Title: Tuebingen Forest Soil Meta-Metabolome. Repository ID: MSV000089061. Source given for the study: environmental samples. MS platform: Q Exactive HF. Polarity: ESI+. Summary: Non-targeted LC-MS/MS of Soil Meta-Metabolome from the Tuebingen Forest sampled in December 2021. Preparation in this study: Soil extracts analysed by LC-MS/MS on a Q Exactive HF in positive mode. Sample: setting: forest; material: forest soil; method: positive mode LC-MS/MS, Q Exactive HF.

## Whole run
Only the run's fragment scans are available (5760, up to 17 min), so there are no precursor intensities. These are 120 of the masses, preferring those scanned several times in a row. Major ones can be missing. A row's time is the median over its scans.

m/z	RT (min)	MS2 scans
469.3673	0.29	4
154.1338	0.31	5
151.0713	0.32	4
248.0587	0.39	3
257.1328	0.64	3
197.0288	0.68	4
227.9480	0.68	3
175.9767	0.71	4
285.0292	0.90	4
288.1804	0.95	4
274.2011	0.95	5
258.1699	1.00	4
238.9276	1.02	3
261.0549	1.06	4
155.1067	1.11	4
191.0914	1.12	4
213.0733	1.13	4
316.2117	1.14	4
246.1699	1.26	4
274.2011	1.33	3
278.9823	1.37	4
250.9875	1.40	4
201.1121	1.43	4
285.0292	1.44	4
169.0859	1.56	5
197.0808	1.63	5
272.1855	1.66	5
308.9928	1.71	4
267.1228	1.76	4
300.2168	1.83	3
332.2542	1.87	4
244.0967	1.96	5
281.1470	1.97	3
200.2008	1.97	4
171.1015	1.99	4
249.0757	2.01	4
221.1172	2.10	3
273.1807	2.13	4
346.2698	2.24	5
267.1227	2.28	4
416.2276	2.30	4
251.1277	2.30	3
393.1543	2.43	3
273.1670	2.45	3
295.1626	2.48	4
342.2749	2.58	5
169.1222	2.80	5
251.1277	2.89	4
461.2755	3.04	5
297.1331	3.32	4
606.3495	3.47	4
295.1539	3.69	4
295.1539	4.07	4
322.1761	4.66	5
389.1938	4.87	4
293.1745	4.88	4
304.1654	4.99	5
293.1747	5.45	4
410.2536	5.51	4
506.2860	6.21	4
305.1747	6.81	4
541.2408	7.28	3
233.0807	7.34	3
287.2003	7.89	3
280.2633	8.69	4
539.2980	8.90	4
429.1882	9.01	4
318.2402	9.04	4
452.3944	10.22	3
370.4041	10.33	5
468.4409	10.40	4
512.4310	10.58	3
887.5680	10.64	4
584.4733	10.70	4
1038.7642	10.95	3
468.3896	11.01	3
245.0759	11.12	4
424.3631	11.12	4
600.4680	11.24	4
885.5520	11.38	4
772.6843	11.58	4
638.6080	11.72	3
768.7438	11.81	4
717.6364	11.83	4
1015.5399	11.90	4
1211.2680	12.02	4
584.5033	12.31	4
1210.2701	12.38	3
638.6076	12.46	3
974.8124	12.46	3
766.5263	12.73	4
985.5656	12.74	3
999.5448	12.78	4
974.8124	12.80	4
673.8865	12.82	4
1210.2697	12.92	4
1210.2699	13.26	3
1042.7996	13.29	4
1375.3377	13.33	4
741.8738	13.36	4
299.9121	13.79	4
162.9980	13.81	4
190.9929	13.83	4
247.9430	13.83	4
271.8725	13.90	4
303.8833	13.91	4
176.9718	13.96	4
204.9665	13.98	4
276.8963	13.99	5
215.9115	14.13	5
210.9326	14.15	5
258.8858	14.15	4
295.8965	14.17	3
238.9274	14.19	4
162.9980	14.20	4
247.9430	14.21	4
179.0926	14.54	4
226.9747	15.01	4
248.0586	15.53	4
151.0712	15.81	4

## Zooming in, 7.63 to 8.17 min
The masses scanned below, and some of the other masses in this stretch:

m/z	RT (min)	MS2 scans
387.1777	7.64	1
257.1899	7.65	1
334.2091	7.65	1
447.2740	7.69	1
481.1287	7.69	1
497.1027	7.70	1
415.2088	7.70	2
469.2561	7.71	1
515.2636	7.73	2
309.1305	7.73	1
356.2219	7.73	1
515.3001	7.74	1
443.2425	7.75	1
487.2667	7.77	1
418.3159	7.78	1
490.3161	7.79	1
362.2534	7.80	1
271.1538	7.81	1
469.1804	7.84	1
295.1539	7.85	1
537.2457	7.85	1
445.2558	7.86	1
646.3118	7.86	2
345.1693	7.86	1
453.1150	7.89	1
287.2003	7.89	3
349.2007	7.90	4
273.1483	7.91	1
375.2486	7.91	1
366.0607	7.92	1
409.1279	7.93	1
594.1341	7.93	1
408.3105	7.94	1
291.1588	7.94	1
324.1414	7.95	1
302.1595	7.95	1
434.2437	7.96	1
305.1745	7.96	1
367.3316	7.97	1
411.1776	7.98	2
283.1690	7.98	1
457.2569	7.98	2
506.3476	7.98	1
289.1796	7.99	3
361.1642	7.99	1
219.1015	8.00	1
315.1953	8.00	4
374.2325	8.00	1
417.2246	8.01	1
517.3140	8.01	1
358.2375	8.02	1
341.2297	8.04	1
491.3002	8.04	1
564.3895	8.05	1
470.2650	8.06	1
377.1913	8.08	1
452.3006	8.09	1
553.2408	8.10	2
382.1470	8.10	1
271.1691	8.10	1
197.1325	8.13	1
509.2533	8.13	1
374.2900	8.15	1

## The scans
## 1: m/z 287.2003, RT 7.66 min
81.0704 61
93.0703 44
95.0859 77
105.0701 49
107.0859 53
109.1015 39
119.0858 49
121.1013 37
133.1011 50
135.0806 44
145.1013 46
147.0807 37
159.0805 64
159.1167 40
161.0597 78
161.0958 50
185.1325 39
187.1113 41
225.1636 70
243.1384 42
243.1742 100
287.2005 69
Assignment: Ion formula C19H27O2+; adduct and structure open. Estimated probability 1.00.
Assigned peaks:
  81.0704 = C6H9+
  93.0703 = C7H9+
  95.0859 = C7H11+
  105.0701 = C8H9+
  107.0859 = C8H11+
  109.1015 = C8H13+
  119.0858 = C9H11+
  159.0805 = C11H11O+
  161.0597 = C10H9O2+
  161.0958 = C11H13O+
  185.1325 = C14H17+
  187.1113 = C13H15O+
  225.1636 = C17H21+ (C2H6O2 lost)
  243.1384 = C16H19O2+ (C3H8 lost)
  243.1742 = C17H23O+ (C2H4O lost)
  287.2005 = precursor

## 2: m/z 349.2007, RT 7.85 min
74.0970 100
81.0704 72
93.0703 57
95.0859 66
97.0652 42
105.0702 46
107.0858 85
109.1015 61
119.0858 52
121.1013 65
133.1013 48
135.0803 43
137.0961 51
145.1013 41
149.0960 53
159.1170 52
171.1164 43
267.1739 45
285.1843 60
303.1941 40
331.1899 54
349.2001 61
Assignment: Ion C20H29O5+, likely [M+H]+ of C20H28O5; structure open. Estimated probability 0.74.
Assigned peaks:
  81.0704 = C6H9+
  93.0703 = C7H9+
  95.0859 = C7H11+
  97.0652 = C6H9O+
  105.0702 = C8H9+
  107.0858 = C8H11+
  109.1015 = C8H13+
  119.0858 = C9H11+
  137.0961 = C9H13O+
  171.1164 = C13H15+
  349.2001 = precursor

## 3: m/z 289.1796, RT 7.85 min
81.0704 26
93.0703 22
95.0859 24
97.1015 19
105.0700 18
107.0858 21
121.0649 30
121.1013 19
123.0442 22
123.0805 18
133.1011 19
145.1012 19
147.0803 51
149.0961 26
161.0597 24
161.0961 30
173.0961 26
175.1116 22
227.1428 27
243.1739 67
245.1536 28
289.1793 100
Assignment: Ion C18H25O3+, likely [M+H]+ of C18H24O3; structure open. Estimated probability 0.82.
Assigned peaks:
  81.0704 = C6H9+
  93.0703 = C7H9+
  95.0859 = C7H11+
  97.1015 = C7H13+
  105.0700 = C8H9+
  107.0858 = C8H11+
  121.0649 = C8H9O+
  123.0442 = C7H7O2+
  161.0597 = C10H9O2+
  161.0961 = C11H13O+
  173.0961 = C12H13O+
  175.1116 = C12H15O+
  227.1428 = C16H19O+ (C2H6O2 lost)
  243.1739 = C17H23O+ (CH2O2 lost)
  245.1536 = C16H21O2+ (C2H4O lost)
  289.1793 = precursor

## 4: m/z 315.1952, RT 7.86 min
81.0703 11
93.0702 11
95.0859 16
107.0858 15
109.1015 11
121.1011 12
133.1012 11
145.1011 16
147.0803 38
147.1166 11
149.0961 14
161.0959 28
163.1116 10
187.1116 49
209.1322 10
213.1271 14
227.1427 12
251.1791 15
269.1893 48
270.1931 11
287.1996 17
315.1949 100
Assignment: Ion C20H27O3+, likely [M+H]+ of C20H26O3; structure open. Estimated probability 0.72. Class: Prenol lipids.
Assigned peaks:
  81.0703 = C6H9+
  93.0702 = C7H9+
  95.0859 = C7H11+
  107.0858 = C8H11+
  109.1015 = C8H13+
  147.1166 = C11H15+
  161.0959 = C11H13O+
  163.1116 = C11H15O+
  187.1116 = C13H15O+
  209.1322 = C16H17+
  213.1271 = C15H17O+
  227.1427 = C16H19O+ (C4H8O2 lost)
  251.1791 = C19H23+ (CH2O2 + H2O lost)
  315.1949 = precursor

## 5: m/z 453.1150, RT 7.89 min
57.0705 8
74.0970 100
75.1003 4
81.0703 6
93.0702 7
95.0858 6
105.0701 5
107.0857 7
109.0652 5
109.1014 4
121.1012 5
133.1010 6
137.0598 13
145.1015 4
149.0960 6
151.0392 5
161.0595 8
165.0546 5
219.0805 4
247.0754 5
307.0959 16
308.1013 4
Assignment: Small ions: 107.0857 C8H11+, 95.0858 C7H11+, 93.0702 C7H9+, 81.0703 C6H9+, 74.0970 C4H12N+.

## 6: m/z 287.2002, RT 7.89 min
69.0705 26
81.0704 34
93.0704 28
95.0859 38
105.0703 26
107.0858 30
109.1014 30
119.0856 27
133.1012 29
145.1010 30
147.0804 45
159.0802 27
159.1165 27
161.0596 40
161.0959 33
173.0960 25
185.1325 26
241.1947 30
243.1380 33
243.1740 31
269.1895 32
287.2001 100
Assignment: Ion formula C19H27O2+; adduct and structure open. Estimated probability 1.00.
Assigned peaks:
  69.0705 = C5H9+
  81.0704 = C6H9+
  93.0704 = C7H9+
  95.0859 = C7H11+
  105.0703 = C8H9+
  107.0858 = C8H11+
  109.1014 = C8H13+
  119.0856 = C9H11+
  159.0802 = C11H11O+
  161.0596 = C10H9O2+
  161.0959 = C11H13O+
  173.0960 = C12H13O+
  185.1325 = C14H17+
  241.1947 = C18H25+ (CH2O2 lost)
  243.1380 = C16H19O2+ (C3H8 lost)
  243.1740 = C17H23O+ (C2H4O lost)
  287.2001 = precursor

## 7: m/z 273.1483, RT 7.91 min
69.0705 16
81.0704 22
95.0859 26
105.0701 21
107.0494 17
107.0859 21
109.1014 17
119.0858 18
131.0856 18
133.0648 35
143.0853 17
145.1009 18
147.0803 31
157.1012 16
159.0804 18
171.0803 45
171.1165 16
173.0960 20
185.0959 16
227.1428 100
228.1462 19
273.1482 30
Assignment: Ion formula C17H21O3+; adduct and structure open. Estimated probability 1.00.
Assigned peaks:
  69.0705 = C5H9+
  81.0704 = C6H9+
  95.0859 = C7H11+
  105.0701 = C8H9+
  107.0494 = C7H7O+
  107.0859 = C8H11+
  109.1014 = C8H13+
  119.0858 = C9H11+
  133.0648 = C9H9O+
  143.0853 = C11H11+
  157.1012 = C12H13+
  159.0804 = C11H11O+
  171.0803 = C12H11O+
  171.1165 = C13H15+
  173.0960 = C12H13O+
  185.0959 = C13H13O+ (C4H8O2 lost)
  227.1428 = C16H19O+ (CH2O2 lost)
  273.1482 = precursor

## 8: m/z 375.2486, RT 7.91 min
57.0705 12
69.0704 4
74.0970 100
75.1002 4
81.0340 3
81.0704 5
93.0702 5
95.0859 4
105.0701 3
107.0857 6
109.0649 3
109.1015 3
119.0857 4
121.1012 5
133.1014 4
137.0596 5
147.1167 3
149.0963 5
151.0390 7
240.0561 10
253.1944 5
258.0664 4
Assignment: Small ions: 151.0390 C8H7O3+, 107.0857 C8H11+, 81.0704 C6H9+, 74.0970 C4H12N+. Formula candidates: C18H35N2O6+, score 0.32.

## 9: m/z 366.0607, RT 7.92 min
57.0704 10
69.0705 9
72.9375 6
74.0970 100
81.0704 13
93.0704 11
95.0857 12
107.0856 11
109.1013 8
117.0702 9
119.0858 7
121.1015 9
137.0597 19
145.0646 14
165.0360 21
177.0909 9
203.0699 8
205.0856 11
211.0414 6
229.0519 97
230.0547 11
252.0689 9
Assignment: Small ions: 119.0858 C9H11+, 117.0702 C9H9+, 109.1013 C8H13+, 107.0856 C8H11+, 95.0857 C7H11+, 93.0704 C7H9+, 81.0704 C6H9+, 74.0970 C4H12N+, 69.0705 C5H9+, 57.0704 C4H9+.

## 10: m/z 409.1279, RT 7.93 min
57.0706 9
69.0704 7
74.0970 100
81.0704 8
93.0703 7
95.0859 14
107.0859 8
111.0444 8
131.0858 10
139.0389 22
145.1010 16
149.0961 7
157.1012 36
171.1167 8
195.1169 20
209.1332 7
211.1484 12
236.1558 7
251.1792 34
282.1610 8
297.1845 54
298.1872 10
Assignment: Small ions: 171.1167 C13H15+, 157.1012 C12H13+, 139.0389 C7H7O3+, 111.0444 C6H7O2+, 107.0859 C8H11+, 95.0859 C7H11+, 93.0703 C7H9+, 81.0704 C6H9+, 74.0970 C4H12N+, 69.0704 C5H9+.

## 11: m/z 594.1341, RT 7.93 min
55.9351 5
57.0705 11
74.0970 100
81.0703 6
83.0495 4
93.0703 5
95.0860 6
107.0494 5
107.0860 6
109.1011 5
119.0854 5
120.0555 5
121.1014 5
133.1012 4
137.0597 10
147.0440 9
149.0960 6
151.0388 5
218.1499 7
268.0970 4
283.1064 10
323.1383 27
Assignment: Small ions: 120.0555 C6H6N3+, 109.1011 C8H13+, 107.0860 C8H11+, 107.0494 C7H7O+, 95.0860 C7H11+, 93.0703 C7H9+, 81.0703 C6H9+, 74.0970 C4H12N+, 57.0705 C4H9+.

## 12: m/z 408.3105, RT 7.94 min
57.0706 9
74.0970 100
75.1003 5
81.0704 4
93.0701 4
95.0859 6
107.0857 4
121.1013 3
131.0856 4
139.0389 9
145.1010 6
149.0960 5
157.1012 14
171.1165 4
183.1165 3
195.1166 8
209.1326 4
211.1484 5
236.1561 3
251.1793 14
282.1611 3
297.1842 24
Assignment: Ion formula C24H42NO4+; adduct and structure open. Estimated probability 1.00.
Assigned peaks:
  57.0706 = C4H9+
  81.0704 = C6H9+
  95.0859 = C7H11+
  107.0857 = C8H11+
  139.0389 = C7H7O3+
  157.1012 = C12H13+
  195.1166 = C15H15+
  211.1484 = C16H19+

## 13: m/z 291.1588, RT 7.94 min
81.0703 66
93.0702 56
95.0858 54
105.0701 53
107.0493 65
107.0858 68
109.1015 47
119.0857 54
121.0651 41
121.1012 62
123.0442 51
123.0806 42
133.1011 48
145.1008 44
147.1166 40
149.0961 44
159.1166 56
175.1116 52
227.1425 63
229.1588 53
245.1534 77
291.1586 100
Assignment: Ion formula C17H23O4+; adduct and structure open. Estimated probability 0.99.
Assigned peaks:
  81.0703 = C6H9+
  93.0702 = C7H9+
  95.0858 = C7H11+
  105.0701 = C8H9+
  107.0493 = C7H7O+
  107.0858 = C8H11+
  109.1015 = C8H13+
  119.0857 = C9H11+
  121.0651 = C8H9O+
  123.0442 = C7H7O2+
  147.1166 = C11H15+
  175.1116 = C12H15O+
  229.1588 = C16H21O+ (CH2O3 lost)
  245.1534 = C16H21O2+ (CH2O2 lost)
  291.1586 = precursor

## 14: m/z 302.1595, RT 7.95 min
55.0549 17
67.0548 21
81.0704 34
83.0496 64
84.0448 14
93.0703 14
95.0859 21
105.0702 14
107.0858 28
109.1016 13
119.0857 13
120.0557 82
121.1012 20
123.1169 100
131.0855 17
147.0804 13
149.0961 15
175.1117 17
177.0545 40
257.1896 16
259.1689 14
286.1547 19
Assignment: Tentative composition C14H24NO6+. Estimated probability 0.70.
Assigned peaks:
  55.0549 = C4H7+
  67.0548 = C5H7+
  81.0704 = C6H9+
  83.0496 = C5H7O+
  84.0448 = C4H6NO+
  93.0703 = C7H9+
  95.0859 = C7H11+
  105.0702 = C8H9+
  107.0858 = C8H11+
  109.1016 = C8H13+
  119.0857 = C9H11+
  123.1169 = C9H15+
  175.1117 = C12H15O+

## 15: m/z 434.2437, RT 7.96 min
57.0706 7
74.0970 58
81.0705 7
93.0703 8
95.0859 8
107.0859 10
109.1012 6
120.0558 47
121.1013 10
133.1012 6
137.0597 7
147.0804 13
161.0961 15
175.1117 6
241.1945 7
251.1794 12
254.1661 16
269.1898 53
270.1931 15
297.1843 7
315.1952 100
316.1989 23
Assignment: Formula candidates: C26H32N3O3+, score 0.89. Top candidate: [M+H]+ of C26H31N3O3. If C26H32N3O3+: fragment formulas: 269.1898 C19H25O+, 254.1661 C16H20N3+, 251.1794 C19H23+, 175.1117 C12H15O+, 161.0961 C11H13O+, 137.0597 C8H9O2+, 120.0558 C6H6N3+, 109.1012 C8H13+, 107.0859 C8H11+, 95.0859 C7H11+, 93.0703 C7H9+, 81.0705 C6H9+, 74.0970 C4H12N+, 57.0706 C4H9+.

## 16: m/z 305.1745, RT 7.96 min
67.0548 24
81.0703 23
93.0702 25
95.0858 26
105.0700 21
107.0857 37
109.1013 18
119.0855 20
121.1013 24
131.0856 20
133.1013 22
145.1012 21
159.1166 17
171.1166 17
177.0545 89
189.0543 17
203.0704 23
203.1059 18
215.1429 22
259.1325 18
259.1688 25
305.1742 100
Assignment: Ion formula C18H25O4+; adduct and structure open. Estimated probability 1.00.
Assigned peaks:
  67.0548 = C5H7+
  81.0703 = C6H9+
  93.0702 = C7H9+
  95.0858 = C7H11+
  105.0700 = C8H9+
  107.0857 = C8H11+
  109.1013 = C8H13+
  119.0855 = C9H11+
  171.1166 = C13H15+
  177.0545 = C10H9O3+
  189.0543 = C11H9O3+
  203.0704 = C12H11O3+
  215.1429 = C15H19O+ (C3H6O3 lost)
  259.1325 = C16H19O3+ (C2H6O lost)
  305.1742 = precursor

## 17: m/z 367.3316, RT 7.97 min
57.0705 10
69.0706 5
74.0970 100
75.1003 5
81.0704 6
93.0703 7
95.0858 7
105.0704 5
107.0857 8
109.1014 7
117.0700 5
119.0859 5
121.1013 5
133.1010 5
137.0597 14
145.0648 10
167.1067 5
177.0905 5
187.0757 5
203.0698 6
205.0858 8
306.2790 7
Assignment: A weak lead: FA 18:3;O amide of isobutylamine, C22H39NO2, [M+NH4]+. Estimated probability 0.55.
Assigned peaks:
  57.0705 = C4H9+
  69.0706 = C5H9+
  74.0970 = C4H12N+
  81.0704 = C6H9+
  93.0703 = C7H9+
  95.0858 = C7H11+
  105.0704 = C8H9+
  107.0857 = C8H11+
  109.1014 = C8H13+
  117.0700 = C9H9+
  119.0859 = C9H11+
  137.0597 = C8H9O2+
  145.0648 = C10H9O+
  167.1067 = C10H15O2+
  177.0905 = C11H13O2+
  306.2790 = C20H36NO+ (C2H7NO lost)

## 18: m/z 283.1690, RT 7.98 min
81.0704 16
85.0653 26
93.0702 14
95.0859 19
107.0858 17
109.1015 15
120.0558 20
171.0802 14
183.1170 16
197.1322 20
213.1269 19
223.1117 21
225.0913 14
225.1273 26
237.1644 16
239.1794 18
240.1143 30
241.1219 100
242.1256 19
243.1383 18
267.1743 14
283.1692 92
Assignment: Ion formula C19H23O2+; adduct and structure open. Estimated probability 1.00.
Assigned peaks:
  81.0704 = C6H9+
  85.0653 = C5H9O+
  93.0702 = C7H9+
  95.0859 = C7H11+
  107.0858 = C8H11+
  109.1015 = C8H13+
  171.0802 = C12H11O+
  183.1170 = C14H15+
  197.1322 = C15H17+ (C4H6O2 lost)
  223.1117 = C16H15O+ (C3H8O lost)
  225.0913 = C15H13O2+ (C4H10 lost)
  225.1273 = C16H17O+ (C3H6O lost)
  237.1644 = C18H21+ (CH2O2 lost)
  239.1794 = C18H23+ (CO2 lost)
  240.1143 = C16H16O2+•
  241.1219 = C16H17O2+ (C3H6 lost)
  243.1383 = C16H19O2+ (C3H4 lost)
  283.1692 = precursor
Possible structures for C19H22O2 [M+H]+ (probability):
  12-hydroxy-1-oxo-20-norabieta-5(10),6,8,11,13-pentaene, CC(C)c1cc2ccc3c(c2cc1O)C(=O)CCC3(C)C, p=7%
  CC1=C2C=Cc3c(ccc(C(C)C)c3O)C2(C)CCC1=O (in silico), p=5%
  not listed, p=88%

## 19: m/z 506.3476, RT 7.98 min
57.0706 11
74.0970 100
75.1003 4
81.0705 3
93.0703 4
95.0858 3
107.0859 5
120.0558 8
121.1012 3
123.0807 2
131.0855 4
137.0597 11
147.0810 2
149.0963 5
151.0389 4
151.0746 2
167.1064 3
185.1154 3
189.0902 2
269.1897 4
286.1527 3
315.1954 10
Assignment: Ion formula C29H48NO6+; adduct and structure open. Estimated probability 0.91.
Assigned peaks:
  57.0706 = C4H9+
  107.0859 = C8H11+
  137.0597 = C8H9O2+
  151.0389 = C8H7O3+
  315.1954 = C20H27O3+

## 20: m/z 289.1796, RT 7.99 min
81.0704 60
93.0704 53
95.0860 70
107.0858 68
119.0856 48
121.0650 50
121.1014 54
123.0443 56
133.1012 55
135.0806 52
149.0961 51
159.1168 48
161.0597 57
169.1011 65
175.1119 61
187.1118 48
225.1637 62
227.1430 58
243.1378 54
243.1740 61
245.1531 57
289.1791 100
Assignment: Ion C18H25O3+, likely [M+H]+ of C18H24O3; structure open. Estimated probability 0.91.
Assigned peaks:
  81.0704 = C6H9+
  93.0704 = C7H9+
  95.0860 = C7H11+
  107.0858 = C8H11+
  119.0856 = C9H11+
  121.0650 = C8H9O+
  123.0443 = C7H7O2+
  161.0597 = C10H9O2+
  169.1011 = C13H13+
  175.1119 = C12H15O+
  187.1118 = C13H15O+
  225.1637 = C17H21+ (CH2O2 + H2O lost)
  227.1430 = C16H19O+ (C2H6O2 lost)
  243.1378 = C16H19O2+ (C2H6O lost)
  243.1740 = C17H23O+ (CH2O2 lost)
  289.1791 = precursor

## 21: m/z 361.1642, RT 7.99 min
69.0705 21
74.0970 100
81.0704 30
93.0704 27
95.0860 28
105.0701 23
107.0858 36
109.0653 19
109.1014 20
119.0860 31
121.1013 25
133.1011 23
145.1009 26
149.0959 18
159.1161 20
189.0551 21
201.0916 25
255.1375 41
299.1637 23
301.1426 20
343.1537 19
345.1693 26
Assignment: Ion formula C20H25O6+; adduct and structure open. Estimated probability 1.00.
Assigned peaks:
  69.0705 = C5H9+
  81.0704 = C6H9+
  93.0704 = C7H9+
  95.0860 = C7H11+
  105.0701 = C8H9+
  107.0858 = C8H11+
  109.0653 = C7H9O+
  109.1014 = C8H13+
  119.0860 = C9H11+
  189.0551 = C11H9O3+
  201.0916 = C13H13O2+
  255.1375 = C17H19O2+
  343.1537 = C20H23O5+ (H2O lost)

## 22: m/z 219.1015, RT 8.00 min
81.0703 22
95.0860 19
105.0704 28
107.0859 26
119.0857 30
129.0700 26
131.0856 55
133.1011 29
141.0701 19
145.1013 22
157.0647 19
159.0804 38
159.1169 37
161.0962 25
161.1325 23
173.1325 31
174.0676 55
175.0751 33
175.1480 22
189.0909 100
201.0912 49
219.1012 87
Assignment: Ion formula C13H15O3+; adduct and structure open. Estimated probability 1.00.
Assigned peaks:
  81.0703 = C6H9+
  95.0860 = C7H11+
  105.0704 = C8H9+
  107.0859 = C8H11+
  119.0857 = C9H11+
  129.0700 = C10H9+ (C3H6O3 lost)
  141.0701 = C11H9+ (C2H6O3 lost)
  157.0647 = C11H9O+ (C2H6O2 lost)
  159.0804 = C11H11O+ (C2H4O2 lost)
  161.0962 = C11H13O+ (C2H2O2 lost)
  174.0676 = C11H10O2+•
  175.0751 = C11H11O2+ (C2H4O lost)
  189.0909 = C12H13O2+ (CH2O lost)
  201.0912 = C13H13O2+ (H2O lost)
  219.1012 = precursor

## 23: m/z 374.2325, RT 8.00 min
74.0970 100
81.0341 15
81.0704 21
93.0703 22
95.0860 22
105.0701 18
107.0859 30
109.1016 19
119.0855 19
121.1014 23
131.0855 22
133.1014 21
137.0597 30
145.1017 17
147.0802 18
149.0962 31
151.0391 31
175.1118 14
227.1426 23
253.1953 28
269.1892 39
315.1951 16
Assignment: Tentative composition C22H32NO4+. Estimated probability 0.79.
Assigned peaks:
  81.0341 = C5H5O+
  81.0704 = C6H9+
  93.0703 = C7H9+
  95.0860 = C7H11+
  105.0701 = C8H9+
  107.0859 = C8H11+
  109.1016 = C8H13+
  119.0855 = C9H11+
  137.0597 = C8H9O2+
  151.0391 = C8H7O3+
  175.1118 = C12H15O+
  227.1426 = C16H19O+
  253.1953 = C19H25+

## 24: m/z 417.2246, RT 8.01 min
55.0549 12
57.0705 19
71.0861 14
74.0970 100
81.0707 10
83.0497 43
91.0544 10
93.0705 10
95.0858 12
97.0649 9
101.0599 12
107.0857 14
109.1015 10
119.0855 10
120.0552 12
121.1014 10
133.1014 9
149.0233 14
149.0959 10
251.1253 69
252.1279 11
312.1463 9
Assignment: Tentative composition C22H34NaO6+. Estimated probability 0.59.
Assigned peaks:
  55.0549 = C4H7+
  57.0705 = C4H9+
  71.0861 = C5H11+
  81.0707 = C6H9+
  83.0497 = C5H7O+
  91.0544 = C7H7+
  93.0705 = C7H9+
  95.0858 = C7H11+
  97.0649 = C6H9O+
  101.0599 = C5H9O2+
  107.0857 = C8H11+
  109.1015 = C8H13+
  119.0855 = C9H11+
  149.0233 = C8H5O3+
  251.1253 = C12H20NaO4+

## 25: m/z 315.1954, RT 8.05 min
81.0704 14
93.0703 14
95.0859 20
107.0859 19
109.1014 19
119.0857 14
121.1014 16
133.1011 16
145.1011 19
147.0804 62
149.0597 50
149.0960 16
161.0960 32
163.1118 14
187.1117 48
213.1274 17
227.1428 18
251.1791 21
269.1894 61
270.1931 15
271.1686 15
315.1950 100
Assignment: Ion formula C20H27O3+; adduct and structure open. Estimated probability 1.00.
Assigned peaks:
  81.0704 = C6H9+
  93.0703 = C7H9+
  95.0859 = C7H11+
  107.0859 = C8H11+
  109.1014 = C8H13+
  119.0857 = C9H11+
  149.0597 = C9H9O2+
  161.0960 = C11H13O+
  163.1118 = C11H15O+
  187.1117 = C13H15O+
  213.1274 = C15H17O+
  227.1428 = C16H19O+ (C4H8O2 lost)
  251.1791 = C19H23+ (CH2O2 + H2O lost)
  315.1950 = precursor
Possible structures for C20H26O3 [M+H]+ (probability):
  12-Oxograndiflorenic acid, C=C1CC23CCC4C(C)(C(=O)O)CCCC4(C)C2=CC(=O)C1C3, p=6%
  CC(C)c1ccc2c(c1)C(=O)CC1C(C)(C(=O)O)CCCC21C, p=6%
  not listed, p=88%

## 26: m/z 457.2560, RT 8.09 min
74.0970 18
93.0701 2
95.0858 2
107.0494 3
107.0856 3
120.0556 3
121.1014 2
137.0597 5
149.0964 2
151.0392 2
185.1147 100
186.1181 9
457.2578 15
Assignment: Tentative composition C25H38NaO6+. The call may need more than this one scan. Estimated probability 0.58.
Assigned peaks:
  137.0597 = C8H9O2+
  185.1147 = C8H18NaO3+
  457.2578 = precursor

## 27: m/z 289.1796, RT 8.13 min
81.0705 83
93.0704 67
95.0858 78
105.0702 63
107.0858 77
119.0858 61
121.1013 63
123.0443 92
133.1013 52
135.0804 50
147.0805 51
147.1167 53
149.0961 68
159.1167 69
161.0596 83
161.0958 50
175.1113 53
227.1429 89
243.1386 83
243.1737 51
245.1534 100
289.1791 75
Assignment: Ion formula C18H25O3+; adduct and structure open. Estimated probability 1.00.
Assigned peaks:
  81.0705 = C6H9+
  93.0704 = C7H9+
  95.0858 = C7H11+
  105.0702 = C8H9+
  107.0858 = C8H11+
  119.0858 = C9H11+
  123.0443 = C7H7O2+
  147.1167 = C11H15+
  161.0596 = C10H9O2+
  161.0958 = C11H13O+
  175.1113 = C12H15O+
  227.1429 = C16H19O+ (C2H6O2 lost)
  243.1386 = C16H19O2+ (C2H6O lost)
  245.1534 = C16H21O2+ (C2H4O lost)
  289.1791 = precursor

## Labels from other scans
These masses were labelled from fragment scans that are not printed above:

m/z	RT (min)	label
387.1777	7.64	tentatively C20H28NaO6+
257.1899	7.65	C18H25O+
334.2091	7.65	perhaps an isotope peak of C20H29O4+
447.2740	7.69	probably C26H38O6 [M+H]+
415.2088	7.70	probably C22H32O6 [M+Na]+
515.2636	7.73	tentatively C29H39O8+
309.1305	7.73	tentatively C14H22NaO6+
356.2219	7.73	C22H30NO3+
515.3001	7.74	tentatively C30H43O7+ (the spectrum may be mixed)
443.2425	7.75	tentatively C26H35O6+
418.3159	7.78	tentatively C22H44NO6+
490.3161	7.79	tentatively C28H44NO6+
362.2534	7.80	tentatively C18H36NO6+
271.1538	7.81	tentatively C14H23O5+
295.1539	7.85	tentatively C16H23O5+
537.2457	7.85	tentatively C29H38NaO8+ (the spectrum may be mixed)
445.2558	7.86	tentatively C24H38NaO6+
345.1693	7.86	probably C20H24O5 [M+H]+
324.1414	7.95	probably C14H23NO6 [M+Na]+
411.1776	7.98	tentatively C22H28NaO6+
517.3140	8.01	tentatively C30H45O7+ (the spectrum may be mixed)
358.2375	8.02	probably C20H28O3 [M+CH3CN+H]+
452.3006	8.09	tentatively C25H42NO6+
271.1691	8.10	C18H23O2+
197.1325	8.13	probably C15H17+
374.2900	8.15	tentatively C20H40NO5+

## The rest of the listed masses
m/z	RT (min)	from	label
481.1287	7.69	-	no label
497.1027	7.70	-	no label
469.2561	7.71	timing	probably [M+Na]+ of the molecule that gives 447.2740 (C26H38O6)
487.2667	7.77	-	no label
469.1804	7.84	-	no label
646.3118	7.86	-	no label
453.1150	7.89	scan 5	no label
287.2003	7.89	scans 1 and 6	C19H27O2+
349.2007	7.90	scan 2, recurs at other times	probably C20H28O5 [M+H]+ (perhaps background, or a peak's tail)
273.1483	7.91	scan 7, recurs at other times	C17H21O3+ (perhaps background, or a peak's tail)
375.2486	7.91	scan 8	no label
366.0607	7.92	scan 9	no label
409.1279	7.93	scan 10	no label
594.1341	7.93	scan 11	no label
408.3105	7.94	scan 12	C24H42NO4+
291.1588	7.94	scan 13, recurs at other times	C17H23O4+ (perhaps background, or a peak's tail)
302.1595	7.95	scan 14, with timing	probably [M+H]+ of the molecule that gives 324.1414 (C14H23NO6)
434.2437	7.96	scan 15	no label
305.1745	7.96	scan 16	C18H25O4+
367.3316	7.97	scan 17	tentatively FA 18:3;O amide of isobutylamine, C22H39NO2 [M+NH4]+
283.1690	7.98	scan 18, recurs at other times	C19H23O2+ (perhaps background, or a peak's tail)
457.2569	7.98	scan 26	tentatively C25H38NaO6+
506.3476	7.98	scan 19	C29H48NO6+
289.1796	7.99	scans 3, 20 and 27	probably C18H24O3 [M+H]+
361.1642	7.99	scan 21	C20H25O6+
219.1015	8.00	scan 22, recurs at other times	C13H15O3+ (perhaps background, or a peak's tail)
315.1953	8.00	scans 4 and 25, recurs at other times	probably C20H26O3 [M+H]+ (perhaps background, or a peak's tail)
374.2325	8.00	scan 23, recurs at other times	tentatively C22H32NO4+ (perhaps background, or a peak's tail)
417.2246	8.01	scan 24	tentatively C22H34NaO6+
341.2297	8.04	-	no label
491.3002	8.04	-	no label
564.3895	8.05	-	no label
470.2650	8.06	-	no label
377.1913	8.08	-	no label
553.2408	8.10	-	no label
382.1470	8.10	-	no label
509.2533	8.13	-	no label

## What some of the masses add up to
- At 7.69 min, 2 masses probably come from one molecule, C26H38O6: 447.2740 [M+H]+ and 469.2561 [M+Na]+.
- At 7.95 min, 2 masses probably come from one molecule, C14H23NO6: 324.1414 [M+Na]+ and 302.1595 [M+H]+.